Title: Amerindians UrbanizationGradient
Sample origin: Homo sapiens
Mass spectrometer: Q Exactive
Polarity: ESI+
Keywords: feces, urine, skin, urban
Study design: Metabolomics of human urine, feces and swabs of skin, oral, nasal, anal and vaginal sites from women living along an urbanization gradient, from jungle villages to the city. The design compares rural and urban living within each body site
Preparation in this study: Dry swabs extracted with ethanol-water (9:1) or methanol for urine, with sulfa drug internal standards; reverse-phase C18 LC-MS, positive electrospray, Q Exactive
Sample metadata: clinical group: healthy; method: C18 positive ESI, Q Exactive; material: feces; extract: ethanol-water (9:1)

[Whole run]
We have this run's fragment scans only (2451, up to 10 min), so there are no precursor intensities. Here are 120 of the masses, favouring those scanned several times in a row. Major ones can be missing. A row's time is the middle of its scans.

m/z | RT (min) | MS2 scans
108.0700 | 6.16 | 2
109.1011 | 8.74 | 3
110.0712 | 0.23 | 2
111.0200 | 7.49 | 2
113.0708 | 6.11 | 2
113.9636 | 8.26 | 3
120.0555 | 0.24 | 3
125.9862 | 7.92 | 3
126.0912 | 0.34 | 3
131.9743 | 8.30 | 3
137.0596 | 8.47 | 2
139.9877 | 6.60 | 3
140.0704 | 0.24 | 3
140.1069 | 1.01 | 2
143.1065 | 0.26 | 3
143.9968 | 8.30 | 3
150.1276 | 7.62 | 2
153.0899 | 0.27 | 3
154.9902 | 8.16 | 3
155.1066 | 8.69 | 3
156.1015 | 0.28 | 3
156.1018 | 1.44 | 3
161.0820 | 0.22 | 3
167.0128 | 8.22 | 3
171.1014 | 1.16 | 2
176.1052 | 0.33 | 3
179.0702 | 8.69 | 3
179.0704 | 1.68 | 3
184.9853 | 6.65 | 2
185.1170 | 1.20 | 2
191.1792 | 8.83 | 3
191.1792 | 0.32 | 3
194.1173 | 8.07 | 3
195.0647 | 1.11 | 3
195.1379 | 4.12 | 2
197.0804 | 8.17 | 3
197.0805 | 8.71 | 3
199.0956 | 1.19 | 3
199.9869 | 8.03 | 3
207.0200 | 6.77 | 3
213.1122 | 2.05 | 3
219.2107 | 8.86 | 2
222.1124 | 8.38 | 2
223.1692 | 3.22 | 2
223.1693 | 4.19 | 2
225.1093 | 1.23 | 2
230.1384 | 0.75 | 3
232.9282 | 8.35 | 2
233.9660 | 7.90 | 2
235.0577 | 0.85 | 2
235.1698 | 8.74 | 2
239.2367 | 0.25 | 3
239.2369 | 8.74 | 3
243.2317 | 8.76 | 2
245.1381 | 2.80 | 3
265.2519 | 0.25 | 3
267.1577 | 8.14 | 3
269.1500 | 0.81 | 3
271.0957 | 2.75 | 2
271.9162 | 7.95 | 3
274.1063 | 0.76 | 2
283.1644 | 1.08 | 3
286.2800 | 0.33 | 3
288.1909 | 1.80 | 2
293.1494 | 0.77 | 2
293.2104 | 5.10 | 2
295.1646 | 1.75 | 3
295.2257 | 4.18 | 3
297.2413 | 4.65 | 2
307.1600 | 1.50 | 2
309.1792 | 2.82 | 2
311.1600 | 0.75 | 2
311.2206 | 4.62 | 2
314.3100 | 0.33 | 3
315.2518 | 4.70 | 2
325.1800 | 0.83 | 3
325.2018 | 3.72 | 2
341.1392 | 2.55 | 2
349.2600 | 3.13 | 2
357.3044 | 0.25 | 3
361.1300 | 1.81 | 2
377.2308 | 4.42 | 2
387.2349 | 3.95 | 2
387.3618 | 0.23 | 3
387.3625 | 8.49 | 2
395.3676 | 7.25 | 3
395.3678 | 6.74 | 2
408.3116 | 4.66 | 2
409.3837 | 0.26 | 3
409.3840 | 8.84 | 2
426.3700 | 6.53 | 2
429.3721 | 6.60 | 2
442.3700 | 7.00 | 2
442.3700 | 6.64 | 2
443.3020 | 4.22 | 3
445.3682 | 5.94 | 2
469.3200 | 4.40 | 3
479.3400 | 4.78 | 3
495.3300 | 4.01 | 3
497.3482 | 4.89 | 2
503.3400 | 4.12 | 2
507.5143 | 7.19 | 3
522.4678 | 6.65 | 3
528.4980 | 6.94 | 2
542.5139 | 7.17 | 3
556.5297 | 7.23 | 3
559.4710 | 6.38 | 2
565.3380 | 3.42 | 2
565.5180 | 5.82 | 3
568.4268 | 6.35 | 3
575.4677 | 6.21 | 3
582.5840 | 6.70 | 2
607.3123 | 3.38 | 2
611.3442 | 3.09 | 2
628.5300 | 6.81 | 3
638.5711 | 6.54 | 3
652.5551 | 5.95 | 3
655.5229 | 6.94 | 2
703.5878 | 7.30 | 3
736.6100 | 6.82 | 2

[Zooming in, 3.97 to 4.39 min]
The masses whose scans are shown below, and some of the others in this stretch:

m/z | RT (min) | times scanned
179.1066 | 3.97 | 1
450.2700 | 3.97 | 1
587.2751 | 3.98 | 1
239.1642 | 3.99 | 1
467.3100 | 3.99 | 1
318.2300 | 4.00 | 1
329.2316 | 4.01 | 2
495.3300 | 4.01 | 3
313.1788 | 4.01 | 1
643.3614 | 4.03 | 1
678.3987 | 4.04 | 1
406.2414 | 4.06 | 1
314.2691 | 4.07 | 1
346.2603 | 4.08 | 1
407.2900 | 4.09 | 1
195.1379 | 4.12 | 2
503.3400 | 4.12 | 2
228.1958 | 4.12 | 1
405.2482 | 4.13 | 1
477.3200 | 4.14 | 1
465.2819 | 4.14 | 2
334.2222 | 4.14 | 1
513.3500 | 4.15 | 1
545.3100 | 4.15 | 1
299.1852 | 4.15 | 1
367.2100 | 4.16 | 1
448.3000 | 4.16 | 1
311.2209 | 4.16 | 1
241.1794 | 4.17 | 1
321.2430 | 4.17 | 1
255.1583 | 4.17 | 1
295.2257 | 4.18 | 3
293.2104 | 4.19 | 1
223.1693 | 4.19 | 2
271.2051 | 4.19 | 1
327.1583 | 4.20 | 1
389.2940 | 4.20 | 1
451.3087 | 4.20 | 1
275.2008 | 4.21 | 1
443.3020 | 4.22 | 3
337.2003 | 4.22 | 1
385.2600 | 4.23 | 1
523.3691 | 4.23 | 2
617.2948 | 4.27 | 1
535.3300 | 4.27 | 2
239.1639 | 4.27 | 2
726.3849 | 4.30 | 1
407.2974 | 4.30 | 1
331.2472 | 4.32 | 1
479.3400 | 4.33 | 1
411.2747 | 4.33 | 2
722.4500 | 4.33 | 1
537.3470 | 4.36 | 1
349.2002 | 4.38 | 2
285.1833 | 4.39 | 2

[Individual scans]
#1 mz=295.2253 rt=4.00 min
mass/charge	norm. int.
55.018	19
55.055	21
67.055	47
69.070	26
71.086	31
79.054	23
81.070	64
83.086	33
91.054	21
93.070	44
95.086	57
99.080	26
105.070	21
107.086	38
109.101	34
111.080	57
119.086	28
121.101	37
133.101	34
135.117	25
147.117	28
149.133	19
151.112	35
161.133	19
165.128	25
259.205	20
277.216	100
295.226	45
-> The ion is C18H31O3+. Estimated probability 1.00.
Annotated peaks: m/z 295.226 C18H31O3+ (precursor) | m/z 277.216 C18H29O2+ loss of H2O | m/z 259.205 C18H27O+ loss of 2 H2O | m/z 165.128 C11H17O+ | m/z 161.133 C12H17+ | m/z 151.112 C10H15O+ | m/z 149.133 C11H17+ | m/z 147.117 C11H15+ | m/z 119.086 C9H11+ | m/z 111.080 C7H11O+ | m/z 109.101 C8H13+ | m/z 107.086 C8H11+ | m/z 105.070 C8H9+ | m/z 99.080 C6H11O+ | m/z 95.086 C7H11+ | m/z 93.070 C7H9+ | m/z 91.054 C7H7+ | m/z 83.086 C6H11+ | m/z 81.070 C6H9+ | m/z 79.054 C6H7+ | m/z 71.086 C5H11+ | m/z 69.070 C5H9+ | m/z 67.055 C5H7+ | m/z 55.055 C4H7+ | m/z 55.018 C3H3O+

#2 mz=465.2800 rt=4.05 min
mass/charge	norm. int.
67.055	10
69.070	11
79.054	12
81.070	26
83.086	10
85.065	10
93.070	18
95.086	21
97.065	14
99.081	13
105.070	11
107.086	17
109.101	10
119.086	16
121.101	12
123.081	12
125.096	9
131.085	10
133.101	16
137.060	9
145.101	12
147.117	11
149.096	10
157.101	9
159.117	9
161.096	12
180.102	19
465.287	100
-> Small ions: 159.117 C12H15+, 157.101 C12H13+, 147.117 C11H15+, 145.101 C11H13+, 131.085 C10H11+, 119.086 C9H11+, 109.101 C8H13+, 107.086 C8H11+, 105.070 C8H9+, 95.086 C7H11+, 93.070 C7H9+, 83.086 C6H11+, 81.070 C6H9+, 79.054 C6H7+, 69.070 C5H9+, 67.055 C5H7+. Candidate ion formulas, none certain: C21H41N2O9+, score 0.45. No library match.

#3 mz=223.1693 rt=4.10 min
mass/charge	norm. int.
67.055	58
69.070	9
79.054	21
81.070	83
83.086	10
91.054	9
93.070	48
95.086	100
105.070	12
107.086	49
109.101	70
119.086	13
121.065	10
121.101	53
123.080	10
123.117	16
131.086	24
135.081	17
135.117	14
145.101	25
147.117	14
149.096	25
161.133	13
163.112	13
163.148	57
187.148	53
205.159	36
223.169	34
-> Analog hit: 5-hydroxyculmorin | CC1(C)C(O)CCC2(C)C3C(O)CC2(C)C(O)C31 | [M+H-H2O]+ | delta -14.0157 | -CH2. Ion formula C14H23O2+. Treat the relationship as a lead only.
Annotated peaks: m/z 223.169 C14H23O2+ (precursor) | m/z 205.159 C14H21O+ loss of H2O | m/z 187.148 C14H19+ loss of 2 H2O | m/z 163.148 C12H19+ loss of C2H4O2 | m/z 163.112 C11H15O+ loss of C3H8O | m/z 161.133 C12H17+ loss of C2H6O2 | m/z 149.096 C10H13O+ loss of C4H10O | m/z 147.117 C11H15+ loss of C3H8O2 | m/z 145.101 C11H13+ | m/z 135.081 C9H11O+ loss of C5H12O | m/z 123.117 C9H15+ | m/z 123.080 C8H11O+ | m/z 121.065 C8H9O+ | m/z 119.086 C9H11+ | m/z 109.101 C8H13+ | m/z 107.086 C8H11+ | m/z 105.070 C8H9+ | m/z 95.086 C7H11+ | m/z 93.070 C7H9+ | m/z 91.054 C7H7+ | m/z 83.086 C6H11+ | m/z 81.070 C6H9+ | m/z 79.054 C6H7+ | m/z 69.070 C5H9+ | m/z 67.055 C5H7+

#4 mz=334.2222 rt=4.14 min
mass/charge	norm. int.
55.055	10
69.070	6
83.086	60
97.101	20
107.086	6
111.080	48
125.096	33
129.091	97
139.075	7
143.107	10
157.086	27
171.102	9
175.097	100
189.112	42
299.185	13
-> Ion C16H32NO6+, likely [M+NH4]+ of C16H28O6; structure open. Estimated probability 0.98.
Annotated peaks: m/z 299.185 C16H27O5+ loss of H2O + NH3 | m/z 189.112 C9H17O4+ | m/z 175.097 C8H15O4+ | m/z 171.102 C9H15O3+ | m/z 157.086 C8H13O3+ | m/z 143.107 C8H15O2+ | m/z 139.075 C8H11O2+ | m/z 129.091 C7H13O2+ | m/z 125.096 C8H13O+ | m/z 111.080 C7H11O+ | m/z 107.086 C8H11+ | m/z 97.101 C7H13+ | m/z 83.086 C6H11+ | m/z 69.070 C5H9+ | m/z 55.055 C4H7+

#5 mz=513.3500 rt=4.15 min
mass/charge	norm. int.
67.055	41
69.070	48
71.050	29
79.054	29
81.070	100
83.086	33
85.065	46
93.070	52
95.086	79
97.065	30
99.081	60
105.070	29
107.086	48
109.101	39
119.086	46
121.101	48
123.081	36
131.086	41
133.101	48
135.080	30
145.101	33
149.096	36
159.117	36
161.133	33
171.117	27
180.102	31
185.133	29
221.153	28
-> Small ions: 171.117 C13H15+, 161.133 C12H17+, 159.117 C12H15+, 145.101 C11H13+, 131.086 C10H11+, 119.086 C9H11+, 109.101 C8H13+, 107.086 C8H11+, 105.070 C8H9+, 95.086 C7H11+, 93.070 C7H9+, 83.086 C6H11+, 81.070 C6H9+, 79.054 C6H7+, 71.050 C4H7O+, 69.070 C5H9+, 67.055 C5H7+. Formula: undetermined. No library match.

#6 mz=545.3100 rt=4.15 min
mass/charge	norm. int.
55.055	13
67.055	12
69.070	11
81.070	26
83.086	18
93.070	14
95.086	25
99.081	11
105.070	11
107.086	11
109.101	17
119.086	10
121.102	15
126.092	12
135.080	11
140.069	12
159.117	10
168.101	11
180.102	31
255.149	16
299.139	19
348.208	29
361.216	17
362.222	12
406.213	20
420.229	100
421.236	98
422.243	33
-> Ion formula probably C32H41N4O4+. This scan alone may not settle the call. Estimated probability 0.79.
Annotated peaks: m/z 422.243 C25H32N3O3+ | m/z 421.236 C27H33O4+ | m/z 420.229 C25H30N3O3+ | m/z 406.213 C24H28N3O3+ | m/z 362.222 C23H28N3O+ | m/z 361.216 C25H29O2+ | m/z 348.208 C22H26N3O+ | m/z 299.139 C17H19N2O3+ | m/z 255.149 C16H19N2O+ | m/z 180.102 C10H14NO2+ | m/z 168.101 C9H14NO2+ | m/z 159.117 C12H15+ | m/z 140.069 C5H8N4O+• | m/z 135.080 C9H11O+ | m/z 126.092 C7H12NO+ | m/z 119.086 C9H11+ | m/z 109.101 C8H13+ | m/z 107.086 C8H11+ | m/z 105.070 C8H9+ | m/z 99.081 C6H11O+ | m/z 95.086 C7H11+ | m/z 93.070 C7H9+ | m/z 83.086 C6H11+ | m/z 81.070 C6H9+ | m/z 69.070 C5H9+ | m/z 67.055 C5H7+ | m/z 55.055 C4H7+

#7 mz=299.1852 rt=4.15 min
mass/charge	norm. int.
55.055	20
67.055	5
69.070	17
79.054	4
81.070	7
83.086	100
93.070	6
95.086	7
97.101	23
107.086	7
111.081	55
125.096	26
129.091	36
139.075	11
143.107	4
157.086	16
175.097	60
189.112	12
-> Comes out with scan 4, and together they fit one molecule, C16H28O6, as [M+NH4]+ there and [M+H-H2O]+ here. That would make the ion C16H27O5+.
Annotated peaks: m/z 189.112 C9H17O4+ | m/z 175.097 C8H15O4+ | m/z 157.086 C8H13O3+ | m/z 143.107 C8H15O2+ | m/z 139.075 C8H11O2+ | m/z 129.091 C7H13O2+ | m/z 125.096 C8H13O+ | m/z 111.081 C7H11O+ | m/z 107.086 C8H11+ | m/z 97.101 C7H13+ | m/z 95.086 C7H11+ | m/z 93.070 C7H9+ | m/z 83.086 C6H11+ | m/z 81.070 C6H9+ | m/z 79.054 C6H7+ | m/z 69.070 C5H9+ | m/z 67.055 C5H7+ | m/z 55.055 C4H7+

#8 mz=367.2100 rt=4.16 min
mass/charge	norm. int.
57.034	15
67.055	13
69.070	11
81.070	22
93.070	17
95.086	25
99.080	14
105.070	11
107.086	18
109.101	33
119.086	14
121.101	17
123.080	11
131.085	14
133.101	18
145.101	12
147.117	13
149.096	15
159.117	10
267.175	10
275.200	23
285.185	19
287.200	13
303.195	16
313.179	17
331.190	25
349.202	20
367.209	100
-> Ion C18H32NaO6+, likely [M+Na]+ of C18H32O6; structure open. Estimated probability 0.73.
Annotated peaks: m/z 367.209 C18H32NaO6+ (precursor) | m/z 303.195 C17H28NaO3+ loss of CH2O2 + H2O | m/z 287.200 C17H28NaO2+ loss of CH4O4 | m/z 275.200 C18H27O2+ | m/z 159.117 C12H15+ | m/z 149.096 C10H13O+ | m/z 147.117 C11H15+ | m/z 145.101 C11H13+ | m/z 131.085 C10H11+ | m/z 123.080 C8H11O+ | m/z 119.086 C9H11+ | m/z 109.101 C8H13+ | m/z 107.086 C8H11+ | m/z 105.070 C8H9+ | m/z 99.080 C6H11O+ | m/z 95.086 C7H11+ | m/z 93.070 C7H9+ | m/z 81.070 C6H9+ | m/z 69.070 C5H9+ | m/z 67.055 C5H7+ | m/z 57.034 C3H5O+

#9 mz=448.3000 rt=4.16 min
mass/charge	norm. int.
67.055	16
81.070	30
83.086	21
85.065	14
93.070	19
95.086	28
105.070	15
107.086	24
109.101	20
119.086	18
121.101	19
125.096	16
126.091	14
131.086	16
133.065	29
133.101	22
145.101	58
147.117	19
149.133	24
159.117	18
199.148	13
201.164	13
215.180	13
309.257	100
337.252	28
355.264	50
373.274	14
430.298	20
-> Small ions: 159.117 C12H15+, 149.133 C11H17+, 147.117 C11H15+, 145.101 C11H13+, 131.086 C10H11+, 119.086 C9H11+, 109.101 C8H13+, 107.086 C8H11+, 105.070 C8H9+, 95.086 C7H11+, 93.070 C7H9+, 83.086 C6H11+, 81.070 C6H9+, 67.055 C5H7+. Formula: undetermined. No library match.

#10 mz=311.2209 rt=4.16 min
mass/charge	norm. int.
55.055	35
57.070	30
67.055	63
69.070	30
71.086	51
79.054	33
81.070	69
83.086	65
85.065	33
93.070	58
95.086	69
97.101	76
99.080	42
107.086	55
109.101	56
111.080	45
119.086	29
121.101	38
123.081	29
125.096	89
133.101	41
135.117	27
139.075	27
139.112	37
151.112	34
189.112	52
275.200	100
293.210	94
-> The ion is C18H31O4+. Estimated probability 1.00. Class: Fatty Acyls.
Annotated peaks: m/z 293.210 C18H29O3+ loss of H2O | m/z 275.200 C18H27O2+ loss of 2 H2O | m/z 189.112 C9H17O4+ | m/z 151.112 C10H15O+ | m/z 139.112 C9H15O+ | m/z 139.075 C8H11O2+ | m/z 125.096 C8H13O+ | m/z 123.081 C8H11O+ | m/z 119.086 C9H11+ | m/z 111.080 C7H11O+ | m/z 109.101 C8H13+ | m/z 107.086 C8H11+ | m/z 99.080 C6H11O+ | m/z 97.101 C7H13+ | m/z 95.086 C7H11+ | m/z 93.070 C7H9+ | m/z 85.065 C5H9O+ | m/z 83.086 C6H11+ | m/z 81.070 C6H9+ | m/z 79.054 C6H7+ | m/z 71.086 C5H11+ | m/z 69.070 C5H9+ | m/z 67.055 C5H7+ | m/z 57.070 C4H9+ | m/z 55.055 C4H7+

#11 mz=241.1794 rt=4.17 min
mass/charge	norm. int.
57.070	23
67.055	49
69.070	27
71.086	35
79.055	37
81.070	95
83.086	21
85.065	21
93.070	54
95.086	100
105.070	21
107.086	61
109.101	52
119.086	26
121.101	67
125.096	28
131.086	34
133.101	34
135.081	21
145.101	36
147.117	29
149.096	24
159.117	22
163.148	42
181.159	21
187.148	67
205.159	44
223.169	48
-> The ion is C14H25O3+. Estimated probability 1.00.
Annotated peaks: m/z 223.169 C14H23O2+ loss of H2O | m/z 205.159 C14H21O+ loss of 2 H2O | m/z 187.148 C14H19+ loss of 3 H2O | m/z 181.159 C12H21O+ loss of C2H4O2 | m/z 163.148 C12H19+ loss of C2H6O3 | m/z 159.117 C12H15+ | m/z 147.117 C11H15+ | m/z 145.101 C11H13+ | m/z 131.086 C10H11+ | m/z 125.096 C8H13O+ | m/z 119.086 C9H11+ | m/z 109.101 C8H13+ | m/z 107.086 C8H11+ | m/z 105.070 C8H9+ | m/z 95.086 C7H11+ | m/z 93.070 C7H9+ | m/z 85.065 C5H9O+ | m/z 83.086 C6H11+ | m/z 81.070 C6H9+ | m/z 79.055 C6H7+ | m/z 71.086 C5H11+ | m/z 69.070 C5H9+ | m/z 67.055 C5H7+ | m/z 57.070 C4H9+

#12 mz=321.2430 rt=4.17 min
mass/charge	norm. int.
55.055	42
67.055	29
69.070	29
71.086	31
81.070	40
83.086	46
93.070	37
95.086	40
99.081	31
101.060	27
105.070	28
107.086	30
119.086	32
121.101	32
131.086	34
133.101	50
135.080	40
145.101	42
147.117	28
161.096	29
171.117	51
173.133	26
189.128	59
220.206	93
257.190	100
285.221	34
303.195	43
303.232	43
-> The ion is C20H33O3+. Estimated probability 1.00.
Annotated peaks: m/z 303.232 C20H31O2+ loss of H2O | m/z 285.221 C20H29O+ loss of 2 H2O | m/z 257.190 C18H25O+ | m/z 189.128 C13H17O+ | m/z 173.133 C13H17+ | m/z 171.117 C13H15+ | m/z 161.096 C11H13O+ | m/z 147.117 C11H15+ | m/z 145.101 C11H13+ | m/z 135.080 C9H11O+ | m/z 131.086 C10H11+ | m/z 119.086 C9H11+ | m/z 107.086 C8H11+ | m/z 105.070 C8H9+ | m/z 101.060 C5H9O2+ | m/z 99.081 C6H11O+ | m/z 95.086 C7H11+ | m/z 93.070 C7H9+ | m/z 83.086 C6H11+ | m/z 81.070 C6H9+ | m/z 71.086 C5H11+ | m/z 69.070 C5H9+ | m/z 67.055 C5H7+ | m/z 55.055 C4H7+

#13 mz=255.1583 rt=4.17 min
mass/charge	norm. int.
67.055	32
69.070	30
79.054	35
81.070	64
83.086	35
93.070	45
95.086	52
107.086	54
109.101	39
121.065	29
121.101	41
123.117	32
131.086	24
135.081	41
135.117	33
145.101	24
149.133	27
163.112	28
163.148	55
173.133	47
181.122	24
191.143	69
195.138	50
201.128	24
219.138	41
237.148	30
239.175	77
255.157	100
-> Mass differences fit 2 H2O to 219.138, C2H4O2 to 195.138, CH2O2 + H2O to 191.143, C6H10O4 to 109.101. Small ions: 163.148 C12H19+, 149.133 C11H17+, 123.117 C9H15+, 109.101 C8H13+, 107.086 C8H11+, 95.086 C7H11+, 93.070 C7H9+, 83.086 C6H11+, 81.070 C6H9+, 79.054 C6H7+, 69.070 C5H9+, 67.055 C5H7+. Formula: undetermined. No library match.

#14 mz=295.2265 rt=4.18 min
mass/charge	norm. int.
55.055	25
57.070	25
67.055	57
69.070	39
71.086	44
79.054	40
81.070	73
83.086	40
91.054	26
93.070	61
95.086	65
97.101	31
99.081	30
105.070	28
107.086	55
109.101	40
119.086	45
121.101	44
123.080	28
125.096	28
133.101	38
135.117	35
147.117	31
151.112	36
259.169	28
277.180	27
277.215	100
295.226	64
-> The ion is C18H31O3+. Estimated probability 1.00.
Annotated peaks: m/z 295.226 C18H31O3+ (precursor) | m/z 277.215 C18H29O2+ loss of H2O | m/z 151.112 C10H15O+ | m/z 147.117 C11H15+ | m/z 125.096 C8H13O+ | m/z 123.080 C8H11O+ | m/z 119.086 C9H11+ | m/z 109.101 C8H13+ | m/z 107.086 C8H11+ | m/z 105.070 C8H9+ | m/z 99.081 C6H11O+ | m/z 97.101 C7H13+ | m/z 95.086 C7H11+ | m/z 93.070 C7H9+ | m/z 91.054 C7H7+ | m/z 83.086 C6H11+ | m/z 81.070 C6H9+ | m/z 79.054 C6H7+ | m/z 71.086 C5H11+ | m/z 69.070 C5H9+ | m/z 67.055 C5H7+ | m/z 57.070 C4H9+ | m/z 55.055 C4H7+

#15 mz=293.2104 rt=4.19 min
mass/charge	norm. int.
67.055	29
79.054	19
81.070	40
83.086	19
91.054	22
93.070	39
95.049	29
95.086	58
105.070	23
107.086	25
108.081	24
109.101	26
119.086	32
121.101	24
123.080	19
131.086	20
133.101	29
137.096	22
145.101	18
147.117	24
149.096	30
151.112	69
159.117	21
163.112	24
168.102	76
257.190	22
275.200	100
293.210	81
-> The ion is C18H29O3+. Estimated probability 1.00. Class: Fatty Acyls.
Annotated peaks: m/z 293.210 C18H29O3+ (precursor) | m/z 275.200 C18H27O2+ loss of H2O | m/z 257.190 C18H25O+ loss of 2 H2O | m/z 163.112 C11H15O+ | m/z 159.117 C12H15+ | m/z 151.112 C10H15O+ | m/z 149.096 C10H13O+ | m/z 147.117 C11H15+ | m/z 145.101 C11H13+ | m/z 137.096 C9H13O+ | m/z 131.086 C10H11+ | m/z 123.080 C8H11O+ | m/z 119.086 C9H11+ | m/z 109.101 C8H13+ | m/z 107.086 C8H11+ | m/z 105.070 C8H9+ | m/z 95.086 C7H11+ | m/z 95.049 C6H7O+ | m/z 93.070 C7H9+ | m/z 91.054 C7H7+ | m/z 83.086 C6H11+ | m/z 81.070 C6H9+ | m/z 79.054 C6H7+ | m/z 67.055 C5H7+

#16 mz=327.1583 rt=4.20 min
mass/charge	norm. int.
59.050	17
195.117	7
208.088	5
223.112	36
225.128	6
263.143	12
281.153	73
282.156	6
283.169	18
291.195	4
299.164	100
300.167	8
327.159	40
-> The ion is C20H23O4+. Estimated probability 1.00.
Candidates, with the chance of each: CC12CCCC3(C)C1=C(OC2=O)C(=O)c1cc(C(C)(C)O)ccc13 as [M+H]+ (0.32) | Cc1c2c3c(cc(=O)c1C)CCC14C(=O)OC(CC1C)C(C2)C34O as [M+H]+ (0.06) | CC1(C(=O)O)CCCC2(C)C1=C(O)C(=O)c1cc(C(C)(C)O)ccc12 as [M+H-H2O]+ (0.05) | Cc1cc(=O)c(C)c2c3c1CC1C4CC(C)C(CC2)(C(=O)O4)C31O as [M+H]+ (0.05) | other (0.52)
Annotated peaks: m/z 327.159 C20H23O4+ (precursor) | m/z 299.164 C19H23O3+ loss of CO | m/z 283.169 C19H23O2+ loss of CO2 | m/z 281.153 C19H21O2+ loss of CH2O2 | m/z 263.143 C19H19O+ loss of CH2O2 + H2O | m/z 225.128 C16H17O+ | m/z 223.112 C16H15O+ | m/z 195.117 C15H15+ | m/z 59.050 C3H7O+

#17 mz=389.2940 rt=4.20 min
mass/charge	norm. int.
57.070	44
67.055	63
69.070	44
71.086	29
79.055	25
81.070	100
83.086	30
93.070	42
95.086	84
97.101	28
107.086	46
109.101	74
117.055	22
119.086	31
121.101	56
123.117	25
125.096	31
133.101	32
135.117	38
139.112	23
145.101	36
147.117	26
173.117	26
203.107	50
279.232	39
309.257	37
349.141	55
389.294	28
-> Small ions: 147.117 C11H15+, 145.101 C11H13+, 123.117 C9H15+, 119.086 C9H11+, 117.055 C5H9O3+, 109.101 C8H13+, 107.086 C8H11+, 97.101 C7H13+, 95.086 C7H11+, 93.070 C7H9+, 83.086 C6H11+, 81.070 C6H9+, 79.055 C6H7+, 71.086 C5H11+, 69.070 C5H9+, 67.055 C5H7+, 57.070 C4H9+. Candidate ion formulas, none certain: C27H37N2+, score 0.16. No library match.

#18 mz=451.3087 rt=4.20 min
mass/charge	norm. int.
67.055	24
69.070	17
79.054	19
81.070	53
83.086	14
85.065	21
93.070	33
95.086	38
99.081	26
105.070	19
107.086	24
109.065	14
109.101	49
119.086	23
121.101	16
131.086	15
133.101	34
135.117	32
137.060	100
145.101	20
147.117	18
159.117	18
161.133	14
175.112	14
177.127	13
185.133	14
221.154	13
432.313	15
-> The ion is C26H43O6+. Estimated probability 0.95.
Annotated peaks: m/z 221.154 C14H21O2+ | m/z 185.133 C14H17+ | m/z 177.127 C12H17O+ | m/z 175.112 C12H15O+ | m/z 161.133 C12H17+ | m/z 159.117 C12H15+ | m/z 147.117 C11H15+ | m/z 145.101 C11H13+ | m/z 137.060 C8H9O2+ | m/z 131.086 C10H11+ | m/z 119.086 C9H11+ | m/z 109.101 C8H13+ | m/z 109.065 C7H9O+ | m/z 107.086 C8H11+ | m/z 105.070 C8H9+ | m/z 99.081 C6H11O+ | m/z 95.086 C7H11+ | m/z 93.070 C7H9+ | m/z 85.065 C5H9O+ | m/z 83.086 C6H11+ | m/z 81.070 C6H9+ | m/z 79.054 C6H7+ | m/z 69.070 C5H9+ | m/z 67.055 C5H7+

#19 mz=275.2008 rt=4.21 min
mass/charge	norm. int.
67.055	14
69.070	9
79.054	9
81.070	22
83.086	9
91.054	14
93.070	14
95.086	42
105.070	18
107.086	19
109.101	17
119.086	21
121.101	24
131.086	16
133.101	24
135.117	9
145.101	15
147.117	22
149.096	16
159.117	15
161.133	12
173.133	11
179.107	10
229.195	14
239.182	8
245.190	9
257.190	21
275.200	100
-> The ion is C18H27O2+. Estimated probability 1.00. Class: Fatty Acyls. Possibly formed in the source.
Annotated peaks: m/z 275.200 C18H27O2+ (precursor) | m/z 257.190 C18H25O+ loss of H2O | m/z 245.190 C17H25O+ loss of CH2O | m/z 229.195 C17H25+ loss of CH2O2 | m/z 179.107 C11H15O2+ loss of C7H12 | m/z 173.133 C13H17+ | m/z 161.133 C12H17+ | m/z 159.117 C12H15+ | m/z 149.096 C10H13O+ | m/z 147.117 C11H15+ | m/z 145.101 C11H13+ | m/z 131.086 C10H11+ | m/z 119.086 C9H11+ | m/z 109.101 C8H13+ | m/z 107.086 C8H11+ | m/z 105.070 C8H9+ | m/z 95.086 C7H11+ | m/z 93.070 C7H9+ | m/z 91.054 C7H7+ | m/z 83.086 C6H11+ | m/z 81.070 C6H9+ | m/z 79.054 C6H7+ | m/z 69.070 C5H9+ | m/z 67.055 C5H7+

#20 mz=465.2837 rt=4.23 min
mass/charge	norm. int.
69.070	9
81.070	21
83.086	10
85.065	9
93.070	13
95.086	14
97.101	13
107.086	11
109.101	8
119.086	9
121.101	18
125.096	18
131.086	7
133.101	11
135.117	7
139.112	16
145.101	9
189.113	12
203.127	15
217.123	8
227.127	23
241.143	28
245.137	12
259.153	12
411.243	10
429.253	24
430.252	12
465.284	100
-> Small ions: 145.101 C11H13+, 131.086 C10H11+, 119.086 C9H11+, 109.101 C8H13+, 107.086 C8H11+, 97.101 C7H13+, 95.086 C7H11+, 93.070 C7H9+, 83.086 C6H11+, 81.070 C6H9+, 69.070 C5H9+. Formula: undetermined. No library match.

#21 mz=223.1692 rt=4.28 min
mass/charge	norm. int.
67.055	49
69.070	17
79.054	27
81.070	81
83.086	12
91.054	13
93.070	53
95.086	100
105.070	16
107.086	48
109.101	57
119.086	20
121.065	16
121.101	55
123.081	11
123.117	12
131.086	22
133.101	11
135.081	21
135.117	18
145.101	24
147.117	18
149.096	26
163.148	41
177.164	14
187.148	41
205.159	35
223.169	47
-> The ion is C14H23O2+. Estimated probability 1.00.
Annotated peaks: m/z 223.169 C14H23O2+ (precursor) | m/z 205.159 C14H21O+ loss of H2O | m/z 187.148 C14H19+ loss of 2 H2O | m/z 177.164 C13H21+ loss of CH2O2 | m/z 163.148 C12H19+ loss of C2H4O2 | m/z 149.096 C10H13O+ loss of C4H10O | m/z 147.117 C11H15+ loss of C3H8O2 | m/z 145.101 C11H13+ | m/z 135.081 C9H11O+ loss of C5H12O | m/z 123.117 C9H15+ | m/z 123.081 C8H11O+ | m/z 121.065 C8H9O+ | m/z 119.086 C9H11+ | m/z 109.101 C8H13+ | m/z 107.086 C8H11+ | m/z 105.070 C8H9+ | m/z 95.086 C7H11+ | m/z 93.070 C7H9+ | m/z 91.054 C7H7+ | m/z 83.086 C6H11+ | m/z 81.070 C6H9+ | m/z 79.054 C6H7+ | m/z 69.070 C5H9+ | m/z 67.055 C5H7+

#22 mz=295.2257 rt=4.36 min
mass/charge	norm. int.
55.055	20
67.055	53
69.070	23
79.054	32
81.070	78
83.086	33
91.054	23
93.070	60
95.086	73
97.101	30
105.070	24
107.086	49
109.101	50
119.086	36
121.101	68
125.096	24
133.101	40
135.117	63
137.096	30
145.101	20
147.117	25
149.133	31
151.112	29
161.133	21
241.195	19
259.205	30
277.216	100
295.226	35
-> The ion is C18H31O3+. Estimated probability 1.00.
Annotated peaks: m/z 295.226 C18H31O3+ (precursor) | m/z 277.216 C18H29O2+ loss of H2O | m/z 259.205 C18H27O+ loss of 2 H2O | m/z 241.195 C18H25+ loss of 3 H2O | m/z 161.133 C12H17+ | m/z 151.112 C10H15O+ | m/z 149.133 C11H17+ | m/z 147.117 C11H15+ | m/z 145.101 C11H13+ | m/z 137.096 C9H13O+ | m/z 125.096 C8H13O+ | m/z 119.086 C9H11+ | m/z 109.101 C8H13+ | m/z 107.086 C8H11+ | m/z 105.070 C8H9+ | m/z 97.101 C7H13+ | m/z 95.086 C7H11+ | m/z 93.070 C7H9+ | m/z 91.054 C7H7+ | m/z 83.086 C6H11+ | m/z 81.070 C6H9+ | m/z 79.054 C6H7+ | m/z 69.070 C5H9+ | m/z 67.055 C5H7+ | m/z 55.055 C4H7+

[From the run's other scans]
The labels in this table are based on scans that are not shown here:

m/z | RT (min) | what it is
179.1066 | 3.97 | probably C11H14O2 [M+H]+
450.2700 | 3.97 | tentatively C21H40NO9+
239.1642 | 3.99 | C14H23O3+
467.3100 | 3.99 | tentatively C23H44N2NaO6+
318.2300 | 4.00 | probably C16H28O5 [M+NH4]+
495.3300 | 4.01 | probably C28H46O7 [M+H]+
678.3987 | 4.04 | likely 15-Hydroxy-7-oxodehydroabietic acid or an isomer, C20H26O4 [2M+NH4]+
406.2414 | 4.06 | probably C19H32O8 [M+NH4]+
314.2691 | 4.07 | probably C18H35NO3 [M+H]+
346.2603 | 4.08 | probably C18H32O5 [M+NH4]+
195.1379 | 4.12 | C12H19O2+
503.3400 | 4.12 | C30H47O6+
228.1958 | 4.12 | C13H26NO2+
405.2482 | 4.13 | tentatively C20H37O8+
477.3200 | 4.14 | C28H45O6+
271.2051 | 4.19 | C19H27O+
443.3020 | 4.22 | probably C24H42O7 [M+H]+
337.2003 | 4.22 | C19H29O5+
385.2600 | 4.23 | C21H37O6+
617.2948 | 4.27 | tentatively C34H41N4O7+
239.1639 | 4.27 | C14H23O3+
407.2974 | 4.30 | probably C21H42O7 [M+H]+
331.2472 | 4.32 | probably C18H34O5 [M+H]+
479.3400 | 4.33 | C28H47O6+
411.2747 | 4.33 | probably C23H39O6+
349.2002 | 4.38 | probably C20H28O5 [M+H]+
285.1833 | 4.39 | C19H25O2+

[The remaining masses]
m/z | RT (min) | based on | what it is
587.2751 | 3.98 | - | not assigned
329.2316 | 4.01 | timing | probably [M+H]+ of the molecule that gives 346.2603 (C18H32O5)
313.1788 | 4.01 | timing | probably [M+H-H2O]+ of the molecule that gives 678.3987 (likely 15-Hydroxy-7-oxodehydroabietic acid or an isomer)
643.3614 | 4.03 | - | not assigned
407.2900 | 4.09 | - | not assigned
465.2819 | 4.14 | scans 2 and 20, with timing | probably [M+Na]+ of the molecule that gives 443.3020 (C24H42O7)
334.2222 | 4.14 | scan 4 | probably C16H28O6 [M+NH4]+
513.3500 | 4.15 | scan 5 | not assigned
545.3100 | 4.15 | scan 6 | tentatively C32H41N4O4+
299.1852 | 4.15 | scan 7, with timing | probably [M+H-H2O]+ of the molecule that gives 334.2222 (C16H28O6)
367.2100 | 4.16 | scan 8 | probably C18H32O6 [M+Na]+
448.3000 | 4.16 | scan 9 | not assigned
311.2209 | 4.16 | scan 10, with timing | probably [M+H-H2O]+ of the molecule that gives 346.2603 (C18H32O5)
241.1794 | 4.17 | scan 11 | C14H25O3+
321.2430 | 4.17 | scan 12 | C20H33O3+
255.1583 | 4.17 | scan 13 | not assigned
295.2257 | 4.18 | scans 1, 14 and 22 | C18H31O3+
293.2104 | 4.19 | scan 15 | C18H29O3+
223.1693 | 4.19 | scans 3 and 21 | C14H23O2+
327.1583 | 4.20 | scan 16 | C20H23O4+
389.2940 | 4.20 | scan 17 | not assigned
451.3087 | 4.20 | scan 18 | C26H43O6+
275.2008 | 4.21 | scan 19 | C18H27O2+
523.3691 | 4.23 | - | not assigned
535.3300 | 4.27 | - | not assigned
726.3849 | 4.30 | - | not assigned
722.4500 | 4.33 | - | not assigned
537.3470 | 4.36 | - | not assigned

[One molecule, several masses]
- At 4.04 min, 2 masses probably come from one molecule, likely 15-Hydroxy-7-oxodehydroabietic acid or an isomer (C20H26O4): 678.3987 [2M+NH4]+ and 313.1788 [M+H-H2O]+.
- At 4.08 min, 3 masses probably come from one molecule, C18H32O5: 346.2603 [M+NH4]+, 329.2316 [M+H]+ and 311.2209 [M+H-H2O]+.
- At 4.14 min, 2 masses probably come from one molecule, C16H28O6: 334.2222 [M+NH4]+ and 299.1852 [M+H-H2O]+.
- At 4.22 min, 2 masses probably come from one molecule, C24H42O7: 443.3020 [M+H]+ and 465.2819 [M+Na]+.